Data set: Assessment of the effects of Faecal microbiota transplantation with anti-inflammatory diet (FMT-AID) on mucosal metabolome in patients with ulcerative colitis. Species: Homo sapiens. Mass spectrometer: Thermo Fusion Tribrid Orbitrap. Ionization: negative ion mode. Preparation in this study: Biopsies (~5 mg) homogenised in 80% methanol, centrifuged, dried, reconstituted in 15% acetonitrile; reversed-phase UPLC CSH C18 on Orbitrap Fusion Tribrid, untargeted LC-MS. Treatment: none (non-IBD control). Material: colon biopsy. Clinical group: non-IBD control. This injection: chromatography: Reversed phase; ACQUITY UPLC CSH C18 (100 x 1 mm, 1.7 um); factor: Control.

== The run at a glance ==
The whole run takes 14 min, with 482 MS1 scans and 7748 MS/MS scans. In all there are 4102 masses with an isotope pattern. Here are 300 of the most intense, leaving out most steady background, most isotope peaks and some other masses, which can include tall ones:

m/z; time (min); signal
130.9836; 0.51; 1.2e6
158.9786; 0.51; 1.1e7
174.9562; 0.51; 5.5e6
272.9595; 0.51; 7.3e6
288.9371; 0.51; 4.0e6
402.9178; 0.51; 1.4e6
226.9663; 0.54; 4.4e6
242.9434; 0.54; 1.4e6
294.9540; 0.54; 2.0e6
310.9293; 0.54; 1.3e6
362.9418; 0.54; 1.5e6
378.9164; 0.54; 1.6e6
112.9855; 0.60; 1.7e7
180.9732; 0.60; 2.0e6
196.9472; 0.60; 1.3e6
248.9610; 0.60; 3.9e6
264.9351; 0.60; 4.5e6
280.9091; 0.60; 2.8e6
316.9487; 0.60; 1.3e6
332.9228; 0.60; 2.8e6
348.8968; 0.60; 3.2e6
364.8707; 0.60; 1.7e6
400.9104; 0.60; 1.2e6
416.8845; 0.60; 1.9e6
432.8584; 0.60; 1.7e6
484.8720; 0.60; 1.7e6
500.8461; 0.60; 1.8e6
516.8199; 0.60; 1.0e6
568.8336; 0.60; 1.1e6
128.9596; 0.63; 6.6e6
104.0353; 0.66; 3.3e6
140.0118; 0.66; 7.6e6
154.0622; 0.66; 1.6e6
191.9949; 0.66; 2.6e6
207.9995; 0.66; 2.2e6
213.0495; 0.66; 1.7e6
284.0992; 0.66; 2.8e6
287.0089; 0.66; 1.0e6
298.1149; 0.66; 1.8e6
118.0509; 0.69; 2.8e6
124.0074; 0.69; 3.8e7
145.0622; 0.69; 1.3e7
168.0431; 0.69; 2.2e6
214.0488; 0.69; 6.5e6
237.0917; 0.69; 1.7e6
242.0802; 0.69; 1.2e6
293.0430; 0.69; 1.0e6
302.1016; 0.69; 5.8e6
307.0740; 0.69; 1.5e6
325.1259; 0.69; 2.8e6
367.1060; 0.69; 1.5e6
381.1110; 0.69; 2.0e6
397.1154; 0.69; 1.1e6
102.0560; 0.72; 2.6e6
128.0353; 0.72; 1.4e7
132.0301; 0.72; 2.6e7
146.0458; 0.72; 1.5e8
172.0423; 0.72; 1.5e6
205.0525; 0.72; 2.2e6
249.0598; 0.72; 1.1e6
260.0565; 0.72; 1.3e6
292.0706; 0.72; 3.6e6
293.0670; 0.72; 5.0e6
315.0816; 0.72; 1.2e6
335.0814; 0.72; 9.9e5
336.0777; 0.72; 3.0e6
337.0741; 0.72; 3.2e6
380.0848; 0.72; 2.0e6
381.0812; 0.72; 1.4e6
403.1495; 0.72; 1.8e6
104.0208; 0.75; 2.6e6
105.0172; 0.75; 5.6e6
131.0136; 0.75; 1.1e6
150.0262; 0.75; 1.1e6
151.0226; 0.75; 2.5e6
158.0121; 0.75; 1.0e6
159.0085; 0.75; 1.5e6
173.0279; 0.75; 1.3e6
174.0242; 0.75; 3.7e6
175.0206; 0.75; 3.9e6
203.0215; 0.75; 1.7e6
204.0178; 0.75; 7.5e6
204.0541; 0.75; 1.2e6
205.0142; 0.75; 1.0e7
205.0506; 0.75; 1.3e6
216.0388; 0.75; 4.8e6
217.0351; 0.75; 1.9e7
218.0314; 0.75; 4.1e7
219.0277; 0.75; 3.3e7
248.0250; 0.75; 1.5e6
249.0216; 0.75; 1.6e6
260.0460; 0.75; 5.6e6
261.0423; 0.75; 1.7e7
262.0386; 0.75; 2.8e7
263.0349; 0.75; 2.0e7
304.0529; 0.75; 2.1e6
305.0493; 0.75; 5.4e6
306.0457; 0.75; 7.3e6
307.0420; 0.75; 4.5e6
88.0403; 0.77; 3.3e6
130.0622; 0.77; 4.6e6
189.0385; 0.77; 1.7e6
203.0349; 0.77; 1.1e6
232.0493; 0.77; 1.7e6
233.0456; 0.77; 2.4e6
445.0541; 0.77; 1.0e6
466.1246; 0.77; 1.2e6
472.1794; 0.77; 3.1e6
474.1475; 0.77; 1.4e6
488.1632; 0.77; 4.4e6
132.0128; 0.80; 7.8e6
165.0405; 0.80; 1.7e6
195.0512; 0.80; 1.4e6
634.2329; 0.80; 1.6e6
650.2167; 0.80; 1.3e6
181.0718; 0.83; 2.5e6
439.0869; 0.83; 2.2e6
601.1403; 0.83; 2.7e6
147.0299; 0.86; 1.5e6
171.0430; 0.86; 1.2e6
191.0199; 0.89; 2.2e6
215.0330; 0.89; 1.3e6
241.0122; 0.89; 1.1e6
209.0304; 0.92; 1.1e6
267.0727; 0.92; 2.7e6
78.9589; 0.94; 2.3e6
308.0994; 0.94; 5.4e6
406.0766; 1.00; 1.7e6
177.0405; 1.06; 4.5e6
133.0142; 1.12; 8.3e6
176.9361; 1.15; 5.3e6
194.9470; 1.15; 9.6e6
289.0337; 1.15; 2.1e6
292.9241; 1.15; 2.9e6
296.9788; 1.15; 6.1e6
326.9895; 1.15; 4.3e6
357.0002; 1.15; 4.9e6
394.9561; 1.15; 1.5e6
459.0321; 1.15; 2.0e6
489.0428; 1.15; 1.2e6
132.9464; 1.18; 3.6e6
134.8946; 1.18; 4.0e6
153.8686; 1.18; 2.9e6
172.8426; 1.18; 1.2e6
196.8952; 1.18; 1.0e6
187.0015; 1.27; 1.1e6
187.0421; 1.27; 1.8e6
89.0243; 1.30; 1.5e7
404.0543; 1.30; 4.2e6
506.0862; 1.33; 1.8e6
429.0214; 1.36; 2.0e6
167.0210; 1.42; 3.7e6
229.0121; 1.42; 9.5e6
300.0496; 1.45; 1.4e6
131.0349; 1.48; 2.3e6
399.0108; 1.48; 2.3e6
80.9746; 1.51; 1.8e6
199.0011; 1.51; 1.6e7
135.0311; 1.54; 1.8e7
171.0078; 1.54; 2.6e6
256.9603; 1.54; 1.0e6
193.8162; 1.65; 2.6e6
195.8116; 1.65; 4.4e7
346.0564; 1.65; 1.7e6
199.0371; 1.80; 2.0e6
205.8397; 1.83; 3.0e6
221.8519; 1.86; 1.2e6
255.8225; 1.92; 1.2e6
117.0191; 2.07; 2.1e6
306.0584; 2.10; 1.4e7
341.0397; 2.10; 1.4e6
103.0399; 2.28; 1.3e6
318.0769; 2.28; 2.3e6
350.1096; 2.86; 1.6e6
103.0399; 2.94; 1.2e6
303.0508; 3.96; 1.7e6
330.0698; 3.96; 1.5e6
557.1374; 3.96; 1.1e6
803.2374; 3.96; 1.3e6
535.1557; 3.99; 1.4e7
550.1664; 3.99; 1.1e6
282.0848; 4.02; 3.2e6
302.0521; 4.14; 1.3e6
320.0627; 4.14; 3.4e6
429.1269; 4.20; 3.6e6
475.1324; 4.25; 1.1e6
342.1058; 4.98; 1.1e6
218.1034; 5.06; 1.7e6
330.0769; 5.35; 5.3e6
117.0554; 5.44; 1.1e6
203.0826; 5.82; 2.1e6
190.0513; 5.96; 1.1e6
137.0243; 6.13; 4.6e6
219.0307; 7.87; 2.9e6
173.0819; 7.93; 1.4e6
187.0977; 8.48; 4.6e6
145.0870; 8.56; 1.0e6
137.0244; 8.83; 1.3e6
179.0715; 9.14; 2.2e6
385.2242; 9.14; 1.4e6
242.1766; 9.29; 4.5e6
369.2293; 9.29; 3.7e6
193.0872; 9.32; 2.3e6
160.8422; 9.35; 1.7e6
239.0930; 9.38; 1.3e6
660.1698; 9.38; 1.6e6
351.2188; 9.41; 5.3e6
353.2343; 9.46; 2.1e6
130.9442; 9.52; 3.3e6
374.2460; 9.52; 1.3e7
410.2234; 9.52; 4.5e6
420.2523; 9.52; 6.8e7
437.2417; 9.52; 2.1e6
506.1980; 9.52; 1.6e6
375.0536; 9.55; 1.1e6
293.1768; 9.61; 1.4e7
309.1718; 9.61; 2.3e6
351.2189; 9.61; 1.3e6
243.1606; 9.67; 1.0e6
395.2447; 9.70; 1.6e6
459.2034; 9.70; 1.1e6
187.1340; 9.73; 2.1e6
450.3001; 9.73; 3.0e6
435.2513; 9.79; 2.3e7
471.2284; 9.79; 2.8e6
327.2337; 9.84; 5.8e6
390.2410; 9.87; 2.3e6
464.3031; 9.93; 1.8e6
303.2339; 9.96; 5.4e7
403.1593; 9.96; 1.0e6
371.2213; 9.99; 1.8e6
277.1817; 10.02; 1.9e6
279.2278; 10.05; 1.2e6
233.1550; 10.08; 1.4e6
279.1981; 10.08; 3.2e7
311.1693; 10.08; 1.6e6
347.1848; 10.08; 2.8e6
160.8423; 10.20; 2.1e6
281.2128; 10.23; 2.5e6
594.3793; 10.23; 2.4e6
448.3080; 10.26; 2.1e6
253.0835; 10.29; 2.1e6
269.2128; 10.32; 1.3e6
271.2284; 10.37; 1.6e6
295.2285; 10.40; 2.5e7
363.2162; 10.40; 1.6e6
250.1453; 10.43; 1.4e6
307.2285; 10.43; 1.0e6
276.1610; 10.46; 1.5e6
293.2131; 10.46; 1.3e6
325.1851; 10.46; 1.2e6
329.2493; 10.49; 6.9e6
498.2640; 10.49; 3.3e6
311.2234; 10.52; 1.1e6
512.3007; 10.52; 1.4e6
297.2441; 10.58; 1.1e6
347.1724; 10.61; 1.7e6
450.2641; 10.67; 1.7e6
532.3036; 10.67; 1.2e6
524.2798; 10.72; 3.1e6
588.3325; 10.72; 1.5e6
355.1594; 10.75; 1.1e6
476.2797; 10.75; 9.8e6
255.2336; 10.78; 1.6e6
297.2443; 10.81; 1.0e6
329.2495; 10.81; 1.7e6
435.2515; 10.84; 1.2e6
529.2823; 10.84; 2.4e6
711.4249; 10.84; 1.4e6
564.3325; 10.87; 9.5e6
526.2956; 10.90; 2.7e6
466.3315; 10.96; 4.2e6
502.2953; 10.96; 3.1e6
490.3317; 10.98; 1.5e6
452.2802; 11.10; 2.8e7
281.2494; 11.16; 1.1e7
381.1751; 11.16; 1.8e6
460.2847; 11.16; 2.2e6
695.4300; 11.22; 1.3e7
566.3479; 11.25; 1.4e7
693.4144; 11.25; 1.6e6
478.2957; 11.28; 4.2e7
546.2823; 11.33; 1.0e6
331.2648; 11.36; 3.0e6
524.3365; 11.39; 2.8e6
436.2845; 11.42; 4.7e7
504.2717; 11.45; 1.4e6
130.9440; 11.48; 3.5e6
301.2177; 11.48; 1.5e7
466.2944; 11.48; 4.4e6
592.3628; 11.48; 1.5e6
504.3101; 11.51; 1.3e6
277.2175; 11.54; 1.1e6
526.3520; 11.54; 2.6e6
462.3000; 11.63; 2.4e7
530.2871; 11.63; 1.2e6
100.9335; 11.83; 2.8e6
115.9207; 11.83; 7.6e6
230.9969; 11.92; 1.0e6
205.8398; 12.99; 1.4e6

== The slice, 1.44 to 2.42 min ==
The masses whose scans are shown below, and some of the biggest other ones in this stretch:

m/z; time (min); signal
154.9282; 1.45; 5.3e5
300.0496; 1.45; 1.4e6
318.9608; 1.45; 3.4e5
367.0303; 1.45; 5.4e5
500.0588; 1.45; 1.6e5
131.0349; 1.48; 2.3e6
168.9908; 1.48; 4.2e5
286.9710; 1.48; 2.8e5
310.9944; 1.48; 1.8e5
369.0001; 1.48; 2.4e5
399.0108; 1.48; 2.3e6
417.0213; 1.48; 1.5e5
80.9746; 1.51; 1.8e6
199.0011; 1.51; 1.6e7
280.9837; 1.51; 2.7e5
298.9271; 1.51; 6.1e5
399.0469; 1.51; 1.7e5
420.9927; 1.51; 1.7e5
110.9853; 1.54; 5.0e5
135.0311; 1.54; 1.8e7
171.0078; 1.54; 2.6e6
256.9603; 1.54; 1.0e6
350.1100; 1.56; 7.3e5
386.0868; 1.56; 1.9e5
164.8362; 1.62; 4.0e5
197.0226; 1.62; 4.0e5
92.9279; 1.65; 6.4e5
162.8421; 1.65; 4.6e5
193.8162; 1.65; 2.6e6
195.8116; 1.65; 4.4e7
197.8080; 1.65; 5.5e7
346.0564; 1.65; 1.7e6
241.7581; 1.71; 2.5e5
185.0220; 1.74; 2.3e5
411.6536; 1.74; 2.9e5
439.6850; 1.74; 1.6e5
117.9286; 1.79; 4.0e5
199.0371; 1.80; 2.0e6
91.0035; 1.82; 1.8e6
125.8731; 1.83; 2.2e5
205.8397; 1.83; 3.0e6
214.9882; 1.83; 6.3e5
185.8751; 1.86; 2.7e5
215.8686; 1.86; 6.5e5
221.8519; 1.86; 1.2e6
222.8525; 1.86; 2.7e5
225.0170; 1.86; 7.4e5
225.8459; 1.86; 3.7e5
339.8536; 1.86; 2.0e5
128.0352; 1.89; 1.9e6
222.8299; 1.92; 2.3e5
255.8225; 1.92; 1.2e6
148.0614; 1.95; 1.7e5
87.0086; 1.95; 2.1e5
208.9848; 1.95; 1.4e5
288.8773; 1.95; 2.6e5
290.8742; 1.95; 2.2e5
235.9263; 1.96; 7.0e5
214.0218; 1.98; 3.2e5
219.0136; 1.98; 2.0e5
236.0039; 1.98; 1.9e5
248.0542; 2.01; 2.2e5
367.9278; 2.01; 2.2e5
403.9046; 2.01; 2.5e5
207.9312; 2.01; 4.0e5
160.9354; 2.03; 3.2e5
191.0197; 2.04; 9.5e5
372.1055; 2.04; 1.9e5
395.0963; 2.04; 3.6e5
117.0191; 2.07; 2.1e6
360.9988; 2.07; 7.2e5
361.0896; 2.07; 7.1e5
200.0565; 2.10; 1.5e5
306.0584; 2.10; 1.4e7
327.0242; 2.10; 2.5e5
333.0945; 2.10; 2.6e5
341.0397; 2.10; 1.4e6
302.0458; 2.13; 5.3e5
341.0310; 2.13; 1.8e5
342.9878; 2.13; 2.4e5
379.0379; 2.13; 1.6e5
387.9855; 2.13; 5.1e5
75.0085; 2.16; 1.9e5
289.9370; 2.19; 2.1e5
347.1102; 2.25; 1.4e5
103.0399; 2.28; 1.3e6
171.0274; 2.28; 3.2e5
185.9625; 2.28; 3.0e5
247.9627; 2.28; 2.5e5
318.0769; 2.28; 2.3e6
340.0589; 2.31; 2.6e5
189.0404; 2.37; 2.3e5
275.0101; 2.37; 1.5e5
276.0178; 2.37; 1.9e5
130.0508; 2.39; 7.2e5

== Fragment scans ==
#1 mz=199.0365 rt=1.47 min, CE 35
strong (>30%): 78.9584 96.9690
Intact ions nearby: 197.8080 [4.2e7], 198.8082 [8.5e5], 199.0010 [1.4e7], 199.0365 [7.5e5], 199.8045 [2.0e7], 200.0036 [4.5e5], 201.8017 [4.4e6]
Reads as inorganic or metal-containing ion. The spectrum may be mixed.

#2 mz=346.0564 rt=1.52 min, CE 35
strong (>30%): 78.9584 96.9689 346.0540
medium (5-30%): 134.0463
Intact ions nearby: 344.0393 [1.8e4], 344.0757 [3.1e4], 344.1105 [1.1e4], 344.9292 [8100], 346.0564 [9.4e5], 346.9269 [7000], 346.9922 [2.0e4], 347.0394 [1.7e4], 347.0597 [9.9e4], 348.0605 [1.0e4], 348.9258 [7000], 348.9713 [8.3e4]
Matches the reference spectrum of adenosine 5'-monophosphate. Formula C10H14N5O7P, ion [M-H]-, structure Nc1ncnc2c1ncn2C1OC(COP(=O)(O)O)C(O)C1O. The isomer 3'-AMP (Nc1ncnc2c1ncn2C1OC(CO)C(OP(=O)(O)O)C1O) fits about as well.
Peak assignments: m/z 78.9584 O3P-; m/z 96.9689 H2O4P-; m/z 134.0463 C5H4N5-; m/z 346.0540 C10H13N5O7P- precursor

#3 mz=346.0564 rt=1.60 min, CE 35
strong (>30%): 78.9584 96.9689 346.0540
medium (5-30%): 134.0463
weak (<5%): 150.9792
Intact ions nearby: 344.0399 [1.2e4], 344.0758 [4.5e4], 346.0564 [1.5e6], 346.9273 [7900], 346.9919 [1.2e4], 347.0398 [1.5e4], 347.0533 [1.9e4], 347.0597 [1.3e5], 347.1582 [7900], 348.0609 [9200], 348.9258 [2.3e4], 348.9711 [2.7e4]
adenosine 5'-monophosphate, C10H14N5O7P, [M-H]-, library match (level 2). SMILES OP(=O)(O)OCC1OC(n2cnc3c(N)ncnc32)C(O)C1O The spectrum does not separate it from 3'-AMP (Nc1ncnc2c1ncn2C1OC(CO)C(OP(=O)(O)O)C1O).
Peak assignments: m/z 78.9584 O3P-; m/z 96.9689 H2O4P-; m/z 134.0463 C5H4N5-; m/z 150.9792 C3H4O5P- loss of C7H9N5O2; m/z 346.0540 C10H13N5O7P- precursor

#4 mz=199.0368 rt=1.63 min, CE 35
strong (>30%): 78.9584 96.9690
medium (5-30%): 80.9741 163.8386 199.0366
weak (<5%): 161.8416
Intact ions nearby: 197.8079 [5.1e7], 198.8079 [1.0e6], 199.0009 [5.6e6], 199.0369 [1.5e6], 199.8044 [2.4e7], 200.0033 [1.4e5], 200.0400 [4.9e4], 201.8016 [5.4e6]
Ion C5H12O6P-, likely [M-H]- of C5H13O6P; structure open.
Peak assignments: m/z 78.9584 O3P- loss of C5H12O3; m/z 80.9741 H2O3P- loss of C5H10O3; m/z 96.9690 H2O4P- loss of C5H10O2; m/z 199.0366 C5H12O6P- precursor
Structure candidates for C5H13O6P [M-H]-, most likely first: [(2R,3S)-2,3,4-trihydroxypentyl] dihydrogen phosphite, CC(O)C(O)C(O)COP(O)O, p=9%; OCC(CO)(CO)COP(O)O, p=4%; something else, p=87%

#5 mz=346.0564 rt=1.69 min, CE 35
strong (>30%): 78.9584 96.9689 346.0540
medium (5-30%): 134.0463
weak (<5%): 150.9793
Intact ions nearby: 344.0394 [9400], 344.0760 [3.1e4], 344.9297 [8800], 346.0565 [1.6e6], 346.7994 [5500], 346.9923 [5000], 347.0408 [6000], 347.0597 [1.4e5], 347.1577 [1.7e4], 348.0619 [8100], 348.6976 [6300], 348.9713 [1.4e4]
Neutral formula C10H14N5O7P ([M-H]-); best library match adenosine 5'-monophosphate, SMILES C1(O)C(COP(=O)(O)O)OC(n2cnc3c(N)ncnc32)C1O. The spectrum does not separate it from 3'-AMP (Nc1ncnc2c1ncn2C1OC(CO)C(OP(=O)(O)O)C1O).
Peak assignments: m/z 78.9584 O3P-; m/z 96.9689 H2O4P-; m/z 134.0463 C5H4N5-; m/z 150.9793 C3H4O5P- loss of C7H9N5O2; m/z 346.0540 C10H13N5O7P- precursor

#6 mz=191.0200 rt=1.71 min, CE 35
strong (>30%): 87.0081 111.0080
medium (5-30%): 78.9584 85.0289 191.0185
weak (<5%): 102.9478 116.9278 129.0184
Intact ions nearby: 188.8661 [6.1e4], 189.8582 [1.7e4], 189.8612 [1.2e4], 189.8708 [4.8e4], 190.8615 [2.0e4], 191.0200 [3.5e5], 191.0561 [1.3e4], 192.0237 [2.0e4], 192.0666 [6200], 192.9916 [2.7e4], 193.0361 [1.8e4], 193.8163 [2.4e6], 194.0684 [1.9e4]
[M-H]- of Citric acid (C6H8O7); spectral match. O=C(O)CC(O)(CC(=O)O)C(=O)O.
Peak assignments: m/z 85.0289 C4H5O2- loss of C2H2O5; m/z 87.0081 C3H3O3- loss of C3H4O4; m/z 111.0080 C5H3O3- loss of CH4O4; m/z 129.0184 C5H5O4- loss of CH2O3; m/z 191.0185 C6H7O7- precursor

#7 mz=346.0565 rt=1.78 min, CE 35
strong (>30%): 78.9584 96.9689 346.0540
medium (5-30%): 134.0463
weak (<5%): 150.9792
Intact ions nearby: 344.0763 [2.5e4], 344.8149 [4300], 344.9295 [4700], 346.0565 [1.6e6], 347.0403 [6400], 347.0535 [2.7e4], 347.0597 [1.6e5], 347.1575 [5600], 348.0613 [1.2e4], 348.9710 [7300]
Level 2: adenosine 5'-monophosphate | C10H14N5O7P | [M-H]- | Nc1ncnc2c1ncn2C1OC(COP(=O)(O)O)C(O)C1O Ambiguous: 3'-AMP (Nc1ncnc2c1ncn2C1OC(CO)C(OP(=O)(O)O)C1O) fits too.
Peak assignments: m/z 78.9584 O3P-; m/z 96.9689 H2O4P-; m/z 134.0463 C5H4N5-; m/z 150.9792 C3H4O5P- loss of C7H9N5O2; m/z 346.0540 C10H13N5O7P- precursor

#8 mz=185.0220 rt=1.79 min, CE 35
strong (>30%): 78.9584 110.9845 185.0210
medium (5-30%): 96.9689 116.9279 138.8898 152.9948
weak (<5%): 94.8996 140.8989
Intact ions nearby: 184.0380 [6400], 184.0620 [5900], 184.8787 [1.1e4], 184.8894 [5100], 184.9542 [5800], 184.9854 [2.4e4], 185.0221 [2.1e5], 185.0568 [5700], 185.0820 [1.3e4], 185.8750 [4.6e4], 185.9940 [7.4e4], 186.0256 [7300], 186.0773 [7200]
The ion is C4H10O6P-.
Peak assignments: m/z 78.9584 O3P- loss of C4H10O3; m/z 96.9689 H2O4P- loss of C4H8O2; m/z 110.9845 CH4O4P- loss of C3H6O2; m/z 152.9948 C3H6O5P- loss of CH4O; m/z 185.0210 C4H10O6P- precursor

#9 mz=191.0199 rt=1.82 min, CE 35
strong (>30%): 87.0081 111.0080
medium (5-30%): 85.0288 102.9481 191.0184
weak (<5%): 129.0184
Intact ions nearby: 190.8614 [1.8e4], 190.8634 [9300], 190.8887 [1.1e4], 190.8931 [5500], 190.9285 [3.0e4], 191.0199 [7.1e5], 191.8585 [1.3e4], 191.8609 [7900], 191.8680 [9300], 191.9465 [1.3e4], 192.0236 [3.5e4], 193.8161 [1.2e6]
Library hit: Citric acid; C6H8O7; [M-H]-; O=C(O)CC(O)(CC(=O)O)C(=O)O. A positional isomer or stereoisomer could give the same spectrum.
Peak assignments: m/z 85.0288 C4H5O2- loss of C2H2O5; m/z 87.0081 C3H3O3- loss of C3H4O4; m/z 111.0080 C5H3O3- loss of CH4O4; m/z 129.0184 C5H5O4- loss of CH2O3; m/z 191.0184 C6H7O7- precursor

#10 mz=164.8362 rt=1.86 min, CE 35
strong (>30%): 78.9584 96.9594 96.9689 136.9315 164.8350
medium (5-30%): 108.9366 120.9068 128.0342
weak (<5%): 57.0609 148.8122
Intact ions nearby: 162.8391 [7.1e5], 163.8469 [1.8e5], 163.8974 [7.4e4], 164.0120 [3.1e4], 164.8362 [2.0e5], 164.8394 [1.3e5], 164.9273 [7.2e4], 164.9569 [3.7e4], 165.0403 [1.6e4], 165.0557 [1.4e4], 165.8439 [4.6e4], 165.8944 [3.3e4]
Reads as inorganic or metal-containing ion. The spectrum may be mixed.

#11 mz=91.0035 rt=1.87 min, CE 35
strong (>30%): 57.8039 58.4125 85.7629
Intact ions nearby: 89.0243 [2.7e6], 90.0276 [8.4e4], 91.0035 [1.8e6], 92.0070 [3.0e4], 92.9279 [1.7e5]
Ion formula probably C2H3O4-. A better scan would help confirm this. Some main peaks are unassigned, so the spectrum may be mixed.

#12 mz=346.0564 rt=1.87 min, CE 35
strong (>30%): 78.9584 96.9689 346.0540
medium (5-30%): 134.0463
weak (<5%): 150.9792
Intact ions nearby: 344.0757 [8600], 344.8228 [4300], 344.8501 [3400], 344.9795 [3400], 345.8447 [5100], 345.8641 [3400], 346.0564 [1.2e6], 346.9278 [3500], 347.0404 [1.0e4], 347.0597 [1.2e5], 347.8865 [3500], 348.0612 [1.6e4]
Putatively adenosine 5'-monophosphate (C10H14N5O7P, [M-H]-): Nc1ncnc2c1ncn2C1OC(COP(=O)(O)O)C(O)C1O Ambiguous: 3'-AMP (Nc1ncnc2c1ncn2C1OC(CO)C(OP(=O)(O)O)C1O) fits too.
Peak assignments: m/z 78.9584 O3P-; m/z 96.9689 H2O4P-; m/z 134.0463 C5H4N5-; m/z 150.9792 C3H4O5P- loss of C7H9N5O2; m/z 346.0540 C10H13N5O7P- precursor

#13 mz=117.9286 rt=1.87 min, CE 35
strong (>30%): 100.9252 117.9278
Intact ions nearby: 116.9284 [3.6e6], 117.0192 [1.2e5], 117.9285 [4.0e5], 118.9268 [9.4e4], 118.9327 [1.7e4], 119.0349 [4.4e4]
Reads as inorganic or metal-containing ion. A better scan would help confirm this.

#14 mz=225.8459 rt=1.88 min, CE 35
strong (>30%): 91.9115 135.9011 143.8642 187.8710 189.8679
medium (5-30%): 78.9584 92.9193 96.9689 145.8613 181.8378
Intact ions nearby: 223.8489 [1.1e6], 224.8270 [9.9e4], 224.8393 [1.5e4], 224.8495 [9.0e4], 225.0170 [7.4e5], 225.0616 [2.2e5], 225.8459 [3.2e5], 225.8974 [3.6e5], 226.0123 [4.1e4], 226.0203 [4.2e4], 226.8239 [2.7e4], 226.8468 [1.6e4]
Reads as inorganic or metal-containing ion. The spectrum may be mixed.

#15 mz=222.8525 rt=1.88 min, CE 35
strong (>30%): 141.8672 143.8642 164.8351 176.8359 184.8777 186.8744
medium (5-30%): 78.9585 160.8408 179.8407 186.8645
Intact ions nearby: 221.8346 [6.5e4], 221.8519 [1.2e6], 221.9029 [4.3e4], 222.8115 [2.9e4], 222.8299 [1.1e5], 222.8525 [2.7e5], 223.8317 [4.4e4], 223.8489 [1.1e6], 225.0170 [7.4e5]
Reads as inorganic or metal-containing ion.

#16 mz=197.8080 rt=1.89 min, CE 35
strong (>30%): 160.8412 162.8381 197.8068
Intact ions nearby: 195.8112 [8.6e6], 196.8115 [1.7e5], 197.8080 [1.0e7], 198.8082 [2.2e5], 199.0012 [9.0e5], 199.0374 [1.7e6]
Reads as inorganic or metal-containing ion. A better scan would help confirm this.

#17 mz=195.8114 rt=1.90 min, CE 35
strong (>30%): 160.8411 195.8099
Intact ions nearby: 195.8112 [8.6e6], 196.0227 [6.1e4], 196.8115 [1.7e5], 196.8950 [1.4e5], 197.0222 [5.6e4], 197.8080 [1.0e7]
Reads as inorganic or metal-containing ion.

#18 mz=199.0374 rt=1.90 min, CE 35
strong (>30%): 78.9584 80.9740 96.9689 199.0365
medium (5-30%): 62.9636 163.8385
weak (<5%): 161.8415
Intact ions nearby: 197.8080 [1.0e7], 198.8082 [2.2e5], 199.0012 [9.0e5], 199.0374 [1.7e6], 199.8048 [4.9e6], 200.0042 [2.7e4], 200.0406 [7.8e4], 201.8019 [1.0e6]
Ion C5H12O6P-, likely [M-H]- of C5H13O6P; structure open.
Peak assignments: m/z 78.9584 O3P- loss of C5H12O3; m/z 80.9740 H2O3P- loss of C5H10O3; m/z 96.9689 H2O4P- loss of C5H10O2; m/z 199.0365 C5H12O6P- precursor
Structure candidates for C5H13O6P [M-H]-, most likely first: [(2R,3S)-2,3,4-trihydroxypentyl] dihydrogen phosphite, CC(O)C(O)C(O)COP(O)O, p=10%; OCC(CO)(CO)COP(O)O, p=4%; something else, p=86%

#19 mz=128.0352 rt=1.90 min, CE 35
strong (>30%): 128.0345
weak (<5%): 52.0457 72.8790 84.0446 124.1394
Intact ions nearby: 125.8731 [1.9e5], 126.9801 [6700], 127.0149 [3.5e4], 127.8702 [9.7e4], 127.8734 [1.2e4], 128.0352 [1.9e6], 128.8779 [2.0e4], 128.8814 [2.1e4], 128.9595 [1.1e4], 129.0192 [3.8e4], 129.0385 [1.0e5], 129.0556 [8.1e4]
Ion formula probably C5H6NO3-.

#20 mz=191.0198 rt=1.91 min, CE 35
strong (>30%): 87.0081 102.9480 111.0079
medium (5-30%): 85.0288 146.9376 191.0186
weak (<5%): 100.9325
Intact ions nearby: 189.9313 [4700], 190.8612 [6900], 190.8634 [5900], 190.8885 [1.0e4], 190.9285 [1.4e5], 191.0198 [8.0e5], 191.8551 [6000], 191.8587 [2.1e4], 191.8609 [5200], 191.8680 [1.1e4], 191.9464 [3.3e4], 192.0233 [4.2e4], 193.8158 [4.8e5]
Citric acid, C6H8O7, [M-H]-, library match (level 2). SMILES O=C(O)CC(O)(CC(=O)O)C(=O)O.
Peak assignments: m/z 85.0288 C4H5O2- loss of C2H2O5; m/z 87.0081 C3H3O3- loss of C3H4O4; m/z 111.0079 C5H3O3- loss of CH4O4; m/z 191.0186 C6H7O7- precursor

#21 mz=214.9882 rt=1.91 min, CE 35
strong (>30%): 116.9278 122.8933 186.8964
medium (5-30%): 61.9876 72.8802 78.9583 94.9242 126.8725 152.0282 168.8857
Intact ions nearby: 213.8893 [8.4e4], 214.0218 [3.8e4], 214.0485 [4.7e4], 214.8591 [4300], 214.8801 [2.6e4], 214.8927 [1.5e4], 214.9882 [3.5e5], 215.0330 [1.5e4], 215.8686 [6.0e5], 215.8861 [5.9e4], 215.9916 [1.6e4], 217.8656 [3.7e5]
Reads as inorganic or metal-containing ion.

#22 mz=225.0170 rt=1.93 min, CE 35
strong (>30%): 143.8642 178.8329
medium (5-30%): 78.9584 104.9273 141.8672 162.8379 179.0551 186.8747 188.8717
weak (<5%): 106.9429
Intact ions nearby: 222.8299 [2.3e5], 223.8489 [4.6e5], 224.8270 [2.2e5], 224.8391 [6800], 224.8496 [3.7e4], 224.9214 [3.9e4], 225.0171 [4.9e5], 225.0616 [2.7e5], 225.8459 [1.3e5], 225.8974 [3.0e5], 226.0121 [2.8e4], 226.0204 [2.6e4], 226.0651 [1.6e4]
Reads as inorganic or metal-containing ion. The spectrum may be mixed.

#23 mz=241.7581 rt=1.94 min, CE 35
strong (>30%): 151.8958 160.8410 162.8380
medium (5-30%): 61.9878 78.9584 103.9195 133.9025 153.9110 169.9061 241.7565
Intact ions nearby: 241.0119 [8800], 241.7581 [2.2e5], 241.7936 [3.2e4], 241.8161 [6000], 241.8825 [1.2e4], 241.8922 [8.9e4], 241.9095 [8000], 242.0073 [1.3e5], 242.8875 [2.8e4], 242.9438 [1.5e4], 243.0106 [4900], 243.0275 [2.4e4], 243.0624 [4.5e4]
Reads as inorganic or metal-containing ion. The spectrum may be mixed.

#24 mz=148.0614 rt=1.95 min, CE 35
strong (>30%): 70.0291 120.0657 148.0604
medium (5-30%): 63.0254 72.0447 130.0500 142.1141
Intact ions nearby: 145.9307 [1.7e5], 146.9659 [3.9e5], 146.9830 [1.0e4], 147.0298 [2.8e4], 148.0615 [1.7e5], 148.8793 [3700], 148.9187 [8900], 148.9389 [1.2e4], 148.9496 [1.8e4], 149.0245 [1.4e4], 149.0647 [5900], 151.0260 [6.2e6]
Ion formula probably C5H10NO4-.
Peak assignments: m/z 70.0291 C3H4NO- loss of C2H6O3; m/z 72.0447 C3H6NO- loss of C2H4O3; m/z 120.0657 C4H10NO3- loss of CO; m/z 130.0500 C5H8NO3- loss of H2O; m/z 148.0604 C5H10NO4- precursor

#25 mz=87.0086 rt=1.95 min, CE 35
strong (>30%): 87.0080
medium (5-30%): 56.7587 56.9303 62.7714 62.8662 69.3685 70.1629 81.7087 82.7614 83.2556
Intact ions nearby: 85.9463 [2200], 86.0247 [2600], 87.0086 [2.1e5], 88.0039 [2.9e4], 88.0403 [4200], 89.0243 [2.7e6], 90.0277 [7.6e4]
Ion formula probably C3H3O3-. This ion alone may not settle the call. Some main peaks are unassigned, so the spectrum may be mixed.

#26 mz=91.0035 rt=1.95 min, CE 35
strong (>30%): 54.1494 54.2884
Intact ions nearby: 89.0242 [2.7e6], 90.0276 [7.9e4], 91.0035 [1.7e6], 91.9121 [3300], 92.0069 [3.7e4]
Ion formula probably C2H3O4-. A better scan would help confirm this. Some main peaks are unassigned, so the spectrum may be mixed.

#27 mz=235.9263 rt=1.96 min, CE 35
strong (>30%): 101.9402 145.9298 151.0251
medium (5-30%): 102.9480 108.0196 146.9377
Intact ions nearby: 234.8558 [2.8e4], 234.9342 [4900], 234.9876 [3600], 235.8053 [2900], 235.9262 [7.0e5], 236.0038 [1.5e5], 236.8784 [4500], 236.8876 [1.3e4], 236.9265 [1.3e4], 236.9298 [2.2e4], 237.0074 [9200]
Reads as inorganic or metal-containing ion.

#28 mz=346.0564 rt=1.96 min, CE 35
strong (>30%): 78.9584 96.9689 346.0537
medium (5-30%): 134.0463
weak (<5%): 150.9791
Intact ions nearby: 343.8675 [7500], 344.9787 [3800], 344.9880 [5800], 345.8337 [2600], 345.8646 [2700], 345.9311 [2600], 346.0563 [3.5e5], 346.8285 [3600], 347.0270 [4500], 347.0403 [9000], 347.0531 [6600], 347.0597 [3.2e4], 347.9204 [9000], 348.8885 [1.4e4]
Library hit: adenosine 5'-monophosphate; C10H14N5O7P; [M-H]-; Nc1ncnc2c1ncn2C1OC(COP(=O)(O)O)C(O)C1O. Ambiguous: 3'-AMP (Nc1ncnc2c1ncn2C1OC(CO)C(OP(=O)(O)O)C1O) fits too.
Peak assignments: m/z 78.9584 O3P-; m/z 96.9689 H2O4P-; m/z 134.0463 C5H4N5-; m/z 150.9791 C3H4O5P- loss of C7H9N5O2; m/z 346.0537 C10H13N5O7P- precursor

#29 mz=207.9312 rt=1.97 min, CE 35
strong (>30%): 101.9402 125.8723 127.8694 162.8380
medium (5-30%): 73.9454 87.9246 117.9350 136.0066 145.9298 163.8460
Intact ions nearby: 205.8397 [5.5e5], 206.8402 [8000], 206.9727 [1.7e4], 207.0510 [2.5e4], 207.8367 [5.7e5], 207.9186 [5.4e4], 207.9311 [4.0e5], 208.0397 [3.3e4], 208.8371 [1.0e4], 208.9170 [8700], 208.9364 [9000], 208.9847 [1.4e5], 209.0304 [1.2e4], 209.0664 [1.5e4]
Reads as inorganic or metal-containing ion. The spectrum may be mixed.

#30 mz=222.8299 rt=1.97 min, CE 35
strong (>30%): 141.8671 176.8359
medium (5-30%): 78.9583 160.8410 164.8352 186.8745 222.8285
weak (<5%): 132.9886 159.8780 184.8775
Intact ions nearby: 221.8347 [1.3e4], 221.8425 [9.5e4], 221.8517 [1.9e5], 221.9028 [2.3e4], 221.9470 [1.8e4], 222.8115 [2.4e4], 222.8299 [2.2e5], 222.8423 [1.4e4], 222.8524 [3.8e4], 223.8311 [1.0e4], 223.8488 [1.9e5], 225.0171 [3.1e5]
Reads as inorganic or metal-containing ion.

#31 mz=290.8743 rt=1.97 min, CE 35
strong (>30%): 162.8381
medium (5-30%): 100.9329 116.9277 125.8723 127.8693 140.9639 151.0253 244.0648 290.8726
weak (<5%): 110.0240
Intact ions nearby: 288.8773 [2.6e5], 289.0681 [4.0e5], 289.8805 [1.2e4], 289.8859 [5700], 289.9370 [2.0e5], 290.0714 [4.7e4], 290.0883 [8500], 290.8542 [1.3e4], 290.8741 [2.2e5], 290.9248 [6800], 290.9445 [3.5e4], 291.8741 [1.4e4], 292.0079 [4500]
Reads as inorganic or metal-containing ion.

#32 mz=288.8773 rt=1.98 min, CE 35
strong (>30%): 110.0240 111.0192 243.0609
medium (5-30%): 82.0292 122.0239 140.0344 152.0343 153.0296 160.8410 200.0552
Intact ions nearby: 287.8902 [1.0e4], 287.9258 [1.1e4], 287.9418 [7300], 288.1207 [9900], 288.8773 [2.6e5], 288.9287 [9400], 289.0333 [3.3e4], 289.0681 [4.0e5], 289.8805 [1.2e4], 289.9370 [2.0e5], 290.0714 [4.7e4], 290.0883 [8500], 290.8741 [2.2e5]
Reads as inorganic or metal-containing ion. A better scan would help confirm this. The spectrum may be mixed.

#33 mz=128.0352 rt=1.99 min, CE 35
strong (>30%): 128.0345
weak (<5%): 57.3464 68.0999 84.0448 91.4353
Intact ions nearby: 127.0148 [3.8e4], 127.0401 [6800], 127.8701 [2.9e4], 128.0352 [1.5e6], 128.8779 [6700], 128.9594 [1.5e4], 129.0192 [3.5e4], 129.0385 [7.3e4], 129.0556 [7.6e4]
The ion is C5H6NO3-. A better scan would help confirm this.

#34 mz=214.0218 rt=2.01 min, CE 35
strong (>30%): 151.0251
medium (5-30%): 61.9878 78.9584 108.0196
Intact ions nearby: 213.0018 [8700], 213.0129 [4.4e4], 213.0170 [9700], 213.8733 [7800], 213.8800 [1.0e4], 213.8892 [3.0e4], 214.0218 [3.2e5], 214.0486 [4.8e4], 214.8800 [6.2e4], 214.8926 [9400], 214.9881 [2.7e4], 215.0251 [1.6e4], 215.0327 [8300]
The ion is C5H4N5O5-.

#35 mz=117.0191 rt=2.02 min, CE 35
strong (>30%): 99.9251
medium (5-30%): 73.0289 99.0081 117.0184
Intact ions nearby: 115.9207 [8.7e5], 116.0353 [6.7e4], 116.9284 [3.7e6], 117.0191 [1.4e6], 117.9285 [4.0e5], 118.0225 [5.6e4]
The ion is C4H5O4-. The spectrum may be mixed.

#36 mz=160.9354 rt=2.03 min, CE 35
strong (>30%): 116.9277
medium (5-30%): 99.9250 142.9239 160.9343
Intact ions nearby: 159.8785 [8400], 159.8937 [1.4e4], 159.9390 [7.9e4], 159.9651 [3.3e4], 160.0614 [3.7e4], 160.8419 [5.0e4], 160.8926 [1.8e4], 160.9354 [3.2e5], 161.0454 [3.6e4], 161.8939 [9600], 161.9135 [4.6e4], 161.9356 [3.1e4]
Reads as inorganic or metal-containing ion.

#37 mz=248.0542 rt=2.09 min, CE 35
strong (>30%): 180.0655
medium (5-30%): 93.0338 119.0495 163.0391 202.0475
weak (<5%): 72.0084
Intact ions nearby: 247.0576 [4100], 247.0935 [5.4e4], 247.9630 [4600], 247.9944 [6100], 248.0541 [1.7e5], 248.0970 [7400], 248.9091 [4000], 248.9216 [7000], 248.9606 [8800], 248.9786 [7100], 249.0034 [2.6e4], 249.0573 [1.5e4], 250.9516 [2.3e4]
Ion formula probably C10H11NNaO5-. This ion alone may not settle the call.
Peak assignments: m/z 72.0084 C2H2NO2- loss of C8H9NaO3; m/z 93.0338 C6H5O- loss of C4H6NNaO4; m/z 119.0495 C8H7O- loss of C2H4NNaO4; m/z 163.0391 C9H7O3- loss of CH4NNaO2; m/z 180.0655 C9H10NO3- loss of CHNaO2; m/z 202.0475 C9H9NNaO3- loss of CH2O2

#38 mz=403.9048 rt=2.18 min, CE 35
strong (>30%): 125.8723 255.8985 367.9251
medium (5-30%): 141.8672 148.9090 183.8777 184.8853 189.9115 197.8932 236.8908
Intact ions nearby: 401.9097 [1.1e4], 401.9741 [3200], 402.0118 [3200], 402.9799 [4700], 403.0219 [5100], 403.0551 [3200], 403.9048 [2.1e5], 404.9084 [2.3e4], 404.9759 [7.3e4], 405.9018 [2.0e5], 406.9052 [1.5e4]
Reads as inorganic or metal-containing ion.

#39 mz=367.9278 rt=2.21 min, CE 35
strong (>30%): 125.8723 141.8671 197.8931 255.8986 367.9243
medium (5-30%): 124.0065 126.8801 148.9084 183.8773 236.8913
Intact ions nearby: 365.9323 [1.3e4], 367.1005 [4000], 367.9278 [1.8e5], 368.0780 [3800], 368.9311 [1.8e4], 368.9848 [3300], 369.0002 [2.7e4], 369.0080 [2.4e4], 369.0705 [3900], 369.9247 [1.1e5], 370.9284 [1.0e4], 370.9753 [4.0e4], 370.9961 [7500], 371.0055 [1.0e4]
Reads as inorganic or metal-containing ion.

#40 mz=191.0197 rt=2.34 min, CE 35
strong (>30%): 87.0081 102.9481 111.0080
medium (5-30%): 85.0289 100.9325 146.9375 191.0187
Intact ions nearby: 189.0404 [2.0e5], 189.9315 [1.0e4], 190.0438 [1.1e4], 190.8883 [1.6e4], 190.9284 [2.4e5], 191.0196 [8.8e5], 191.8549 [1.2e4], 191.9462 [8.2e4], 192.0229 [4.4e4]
[M-H]- of Citric acid (C6H8O7); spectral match. C(=O)(O)CC(O)(CC(=O)O)C(=O)O.
Peak assignments: m/z 85.0289 C4H5O2- loss of C2H2O5; m/z 87.0081 C3H3O3- loss of C3H4O4; m/z 111.0080 C5H3O3- loss of CH4O4; m/z 191.0187 C6H7O7- precursor

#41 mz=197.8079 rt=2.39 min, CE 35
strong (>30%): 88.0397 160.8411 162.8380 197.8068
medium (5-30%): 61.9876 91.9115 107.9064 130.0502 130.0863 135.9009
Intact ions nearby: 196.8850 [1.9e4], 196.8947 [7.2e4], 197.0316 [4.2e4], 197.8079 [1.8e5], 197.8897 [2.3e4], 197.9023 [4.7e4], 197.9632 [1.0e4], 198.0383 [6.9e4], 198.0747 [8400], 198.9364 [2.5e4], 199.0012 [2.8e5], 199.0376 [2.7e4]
Reads as inorganic or metal-containing ion.

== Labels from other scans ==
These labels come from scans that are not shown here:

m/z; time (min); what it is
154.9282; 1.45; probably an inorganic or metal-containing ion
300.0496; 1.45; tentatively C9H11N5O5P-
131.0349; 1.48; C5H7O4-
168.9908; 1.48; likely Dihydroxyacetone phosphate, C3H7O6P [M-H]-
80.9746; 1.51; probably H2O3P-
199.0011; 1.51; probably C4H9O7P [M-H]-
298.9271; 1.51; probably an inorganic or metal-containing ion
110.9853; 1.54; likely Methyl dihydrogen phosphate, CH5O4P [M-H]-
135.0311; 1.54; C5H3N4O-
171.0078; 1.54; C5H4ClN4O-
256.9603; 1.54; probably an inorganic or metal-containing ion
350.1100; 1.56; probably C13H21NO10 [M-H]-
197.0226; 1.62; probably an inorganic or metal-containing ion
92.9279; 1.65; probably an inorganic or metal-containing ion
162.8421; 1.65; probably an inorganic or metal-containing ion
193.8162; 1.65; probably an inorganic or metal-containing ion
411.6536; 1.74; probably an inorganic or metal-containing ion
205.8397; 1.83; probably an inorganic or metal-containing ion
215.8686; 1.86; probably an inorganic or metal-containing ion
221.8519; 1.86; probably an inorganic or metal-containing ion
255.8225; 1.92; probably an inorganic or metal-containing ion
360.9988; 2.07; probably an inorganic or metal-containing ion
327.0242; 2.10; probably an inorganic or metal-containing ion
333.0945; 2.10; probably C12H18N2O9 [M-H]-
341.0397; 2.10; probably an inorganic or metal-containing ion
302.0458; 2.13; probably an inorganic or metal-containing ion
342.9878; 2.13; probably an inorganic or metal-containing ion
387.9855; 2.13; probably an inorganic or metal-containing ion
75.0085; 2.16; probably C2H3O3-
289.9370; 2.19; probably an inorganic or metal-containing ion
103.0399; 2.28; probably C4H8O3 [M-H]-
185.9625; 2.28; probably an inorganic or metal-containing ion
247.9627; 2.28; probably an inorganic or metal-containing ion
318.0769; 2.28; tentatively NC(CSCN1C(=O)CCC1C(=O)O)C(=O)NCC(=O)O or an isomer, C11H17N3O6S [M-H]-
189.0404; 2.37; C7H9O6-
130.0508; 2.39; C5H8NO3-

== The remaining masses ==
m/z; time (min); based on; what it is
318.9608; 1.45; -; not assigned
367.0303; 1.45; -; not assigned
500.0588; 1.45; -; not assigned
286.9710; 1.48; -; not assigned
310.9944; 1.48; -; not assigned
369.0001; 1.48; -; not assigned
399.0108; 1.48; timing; probably [2M-H]- of the molecule that gives 199.0011 (C4H9O7P)
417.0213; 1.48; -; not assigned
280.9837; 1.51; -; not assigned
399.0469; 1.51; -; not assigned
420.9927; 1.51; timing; probably [2M+Na-2H]- of the molecule that gives 199.0011 (C4H9O7P)
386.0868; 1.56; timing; probably [M+Cl]- of the molecule that gives 350.1100 (C13H21NO10)
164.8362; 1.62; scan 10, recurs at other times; probably an inorganic or metal-containing ion (perhaps background, or a peak's tail)
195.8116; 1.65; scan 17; probably an inorganic or metal-containing ion
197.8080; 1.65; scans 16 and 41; probably an inorganic or metal-containing ion
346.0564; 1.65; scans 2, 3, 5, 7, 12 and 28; putatively adenosine 5'-monophosphate or an isomer, C10H14N5O7P [M-H]-
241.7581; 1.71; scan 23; probably an inorganic or metal-containing ion
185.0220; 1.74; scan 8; C4H10O6P-
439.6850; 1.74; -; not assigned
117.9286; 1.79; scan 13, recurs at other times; probably an inorganic or metal-containing ion (perhaps background, or a peak's tail)
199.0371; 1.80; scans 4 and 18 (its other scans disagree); probably C5H13O6P [M-H]-
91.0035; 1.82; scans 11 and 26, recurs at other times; tentatively C2H3O4- (the spectrum may be mixed) (perhaps background, or a peak's tail)
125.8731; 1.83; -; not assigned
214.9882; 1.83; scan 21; probably an inorganic or metal-containing ion
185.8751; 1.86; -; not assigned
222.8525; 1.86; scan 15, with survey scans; probably an isotope peak of 220.8554
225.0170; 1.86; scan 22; probably an inorganic or metal-containing ion
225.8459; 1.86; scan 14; probably an inorganic or metal-containing ion
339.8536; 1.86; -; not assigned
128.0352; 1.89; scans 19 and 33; tentatively C5H6NO3-
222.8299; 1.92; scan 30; probably an inorganic or metal-containing ion
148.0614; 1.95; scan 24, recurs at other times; tentatively C5H10NO4- (perhaps background, or a peak's tail)
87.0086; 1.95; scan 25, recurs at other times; tentatively C3H3O3- (the spectrum may be mixed) (perhaps background, or a peak's tail)
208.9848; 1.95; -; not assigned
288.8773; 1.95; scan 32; probably an inorganic or metal-containing ion
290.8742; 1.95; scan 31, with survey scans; probably an isotope peak of 288.8773
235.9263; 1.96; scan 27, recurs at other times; probably an inorganic or metal-containing ion (perhaps background, or a peak's tail)
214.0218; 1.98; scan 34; probably C5H4N5O5-
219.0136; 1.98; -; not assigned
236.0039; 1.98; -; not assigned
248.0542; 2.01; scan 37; tentatively C10H11NNaO5-
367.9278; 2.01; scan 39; probably an inorganic or metal-containing ion
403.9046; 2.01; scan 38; probably an inorganic or metal-containing ion
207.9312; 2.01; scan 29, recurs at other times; probably an inorganic or metal-containing ion (perhaps background, or a peak's tail)
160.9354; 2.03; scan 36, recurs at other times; probably an inorganic or metal-containing ion (perhaps background, or a peak's tail)
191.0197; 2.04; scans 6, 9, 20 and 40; putatively Citric acid, C6H8O7 [M-H]-
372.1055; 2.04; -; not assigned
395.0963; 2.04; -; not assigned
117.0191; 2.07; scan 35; probably C4H5O4- (the spectrum may be mixed)
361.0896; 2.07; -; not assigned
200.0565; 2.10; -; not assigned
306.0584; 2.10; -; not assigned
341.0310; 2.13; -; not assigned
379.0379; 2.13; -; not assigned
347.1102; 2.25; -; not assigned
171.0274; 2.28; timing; probably [M-H+HCOONa]- of the molecule that gives 103.0399 (C4H8O3)
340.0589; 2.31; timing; probably [M+Na-2H]- of the molecule that gives 318.0769 (tentatively NC(CSCN1C(=O)CCC1C(=O)O)C(=O)NCC(=O)O or an isomer)
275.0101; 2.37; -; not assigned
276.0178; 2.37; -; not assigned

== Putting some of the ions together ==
- At 1.51 min, 3 masses probably come from one molecule, C4H9O7P: 199.0011 [M-H]-, 399.0108 [2M-H]- and 420.9927 [2M+Na-2H]-.
- At 1.56 min, 2 masses probably come from one molecule, C13H21NO10: 350.1100 [M-H]- and 386.0868 [M+Cl]-.
- At 2.28 min, 2 masses probably come from one molecule, tentatively NC(CSCN1C(=O)CCC1C(=O)O)C(=O)NCC(=O)O or an isomer (C11H17N3O6S): 318.0769 [M-H]- and 340.0589 [M+Na-2H]-.
- At 2.28 min, 2 masses probably come from one molecule, C4H8O3: 103.0399 [M-H]- and 171.0274 [M-H+HCOONa]-.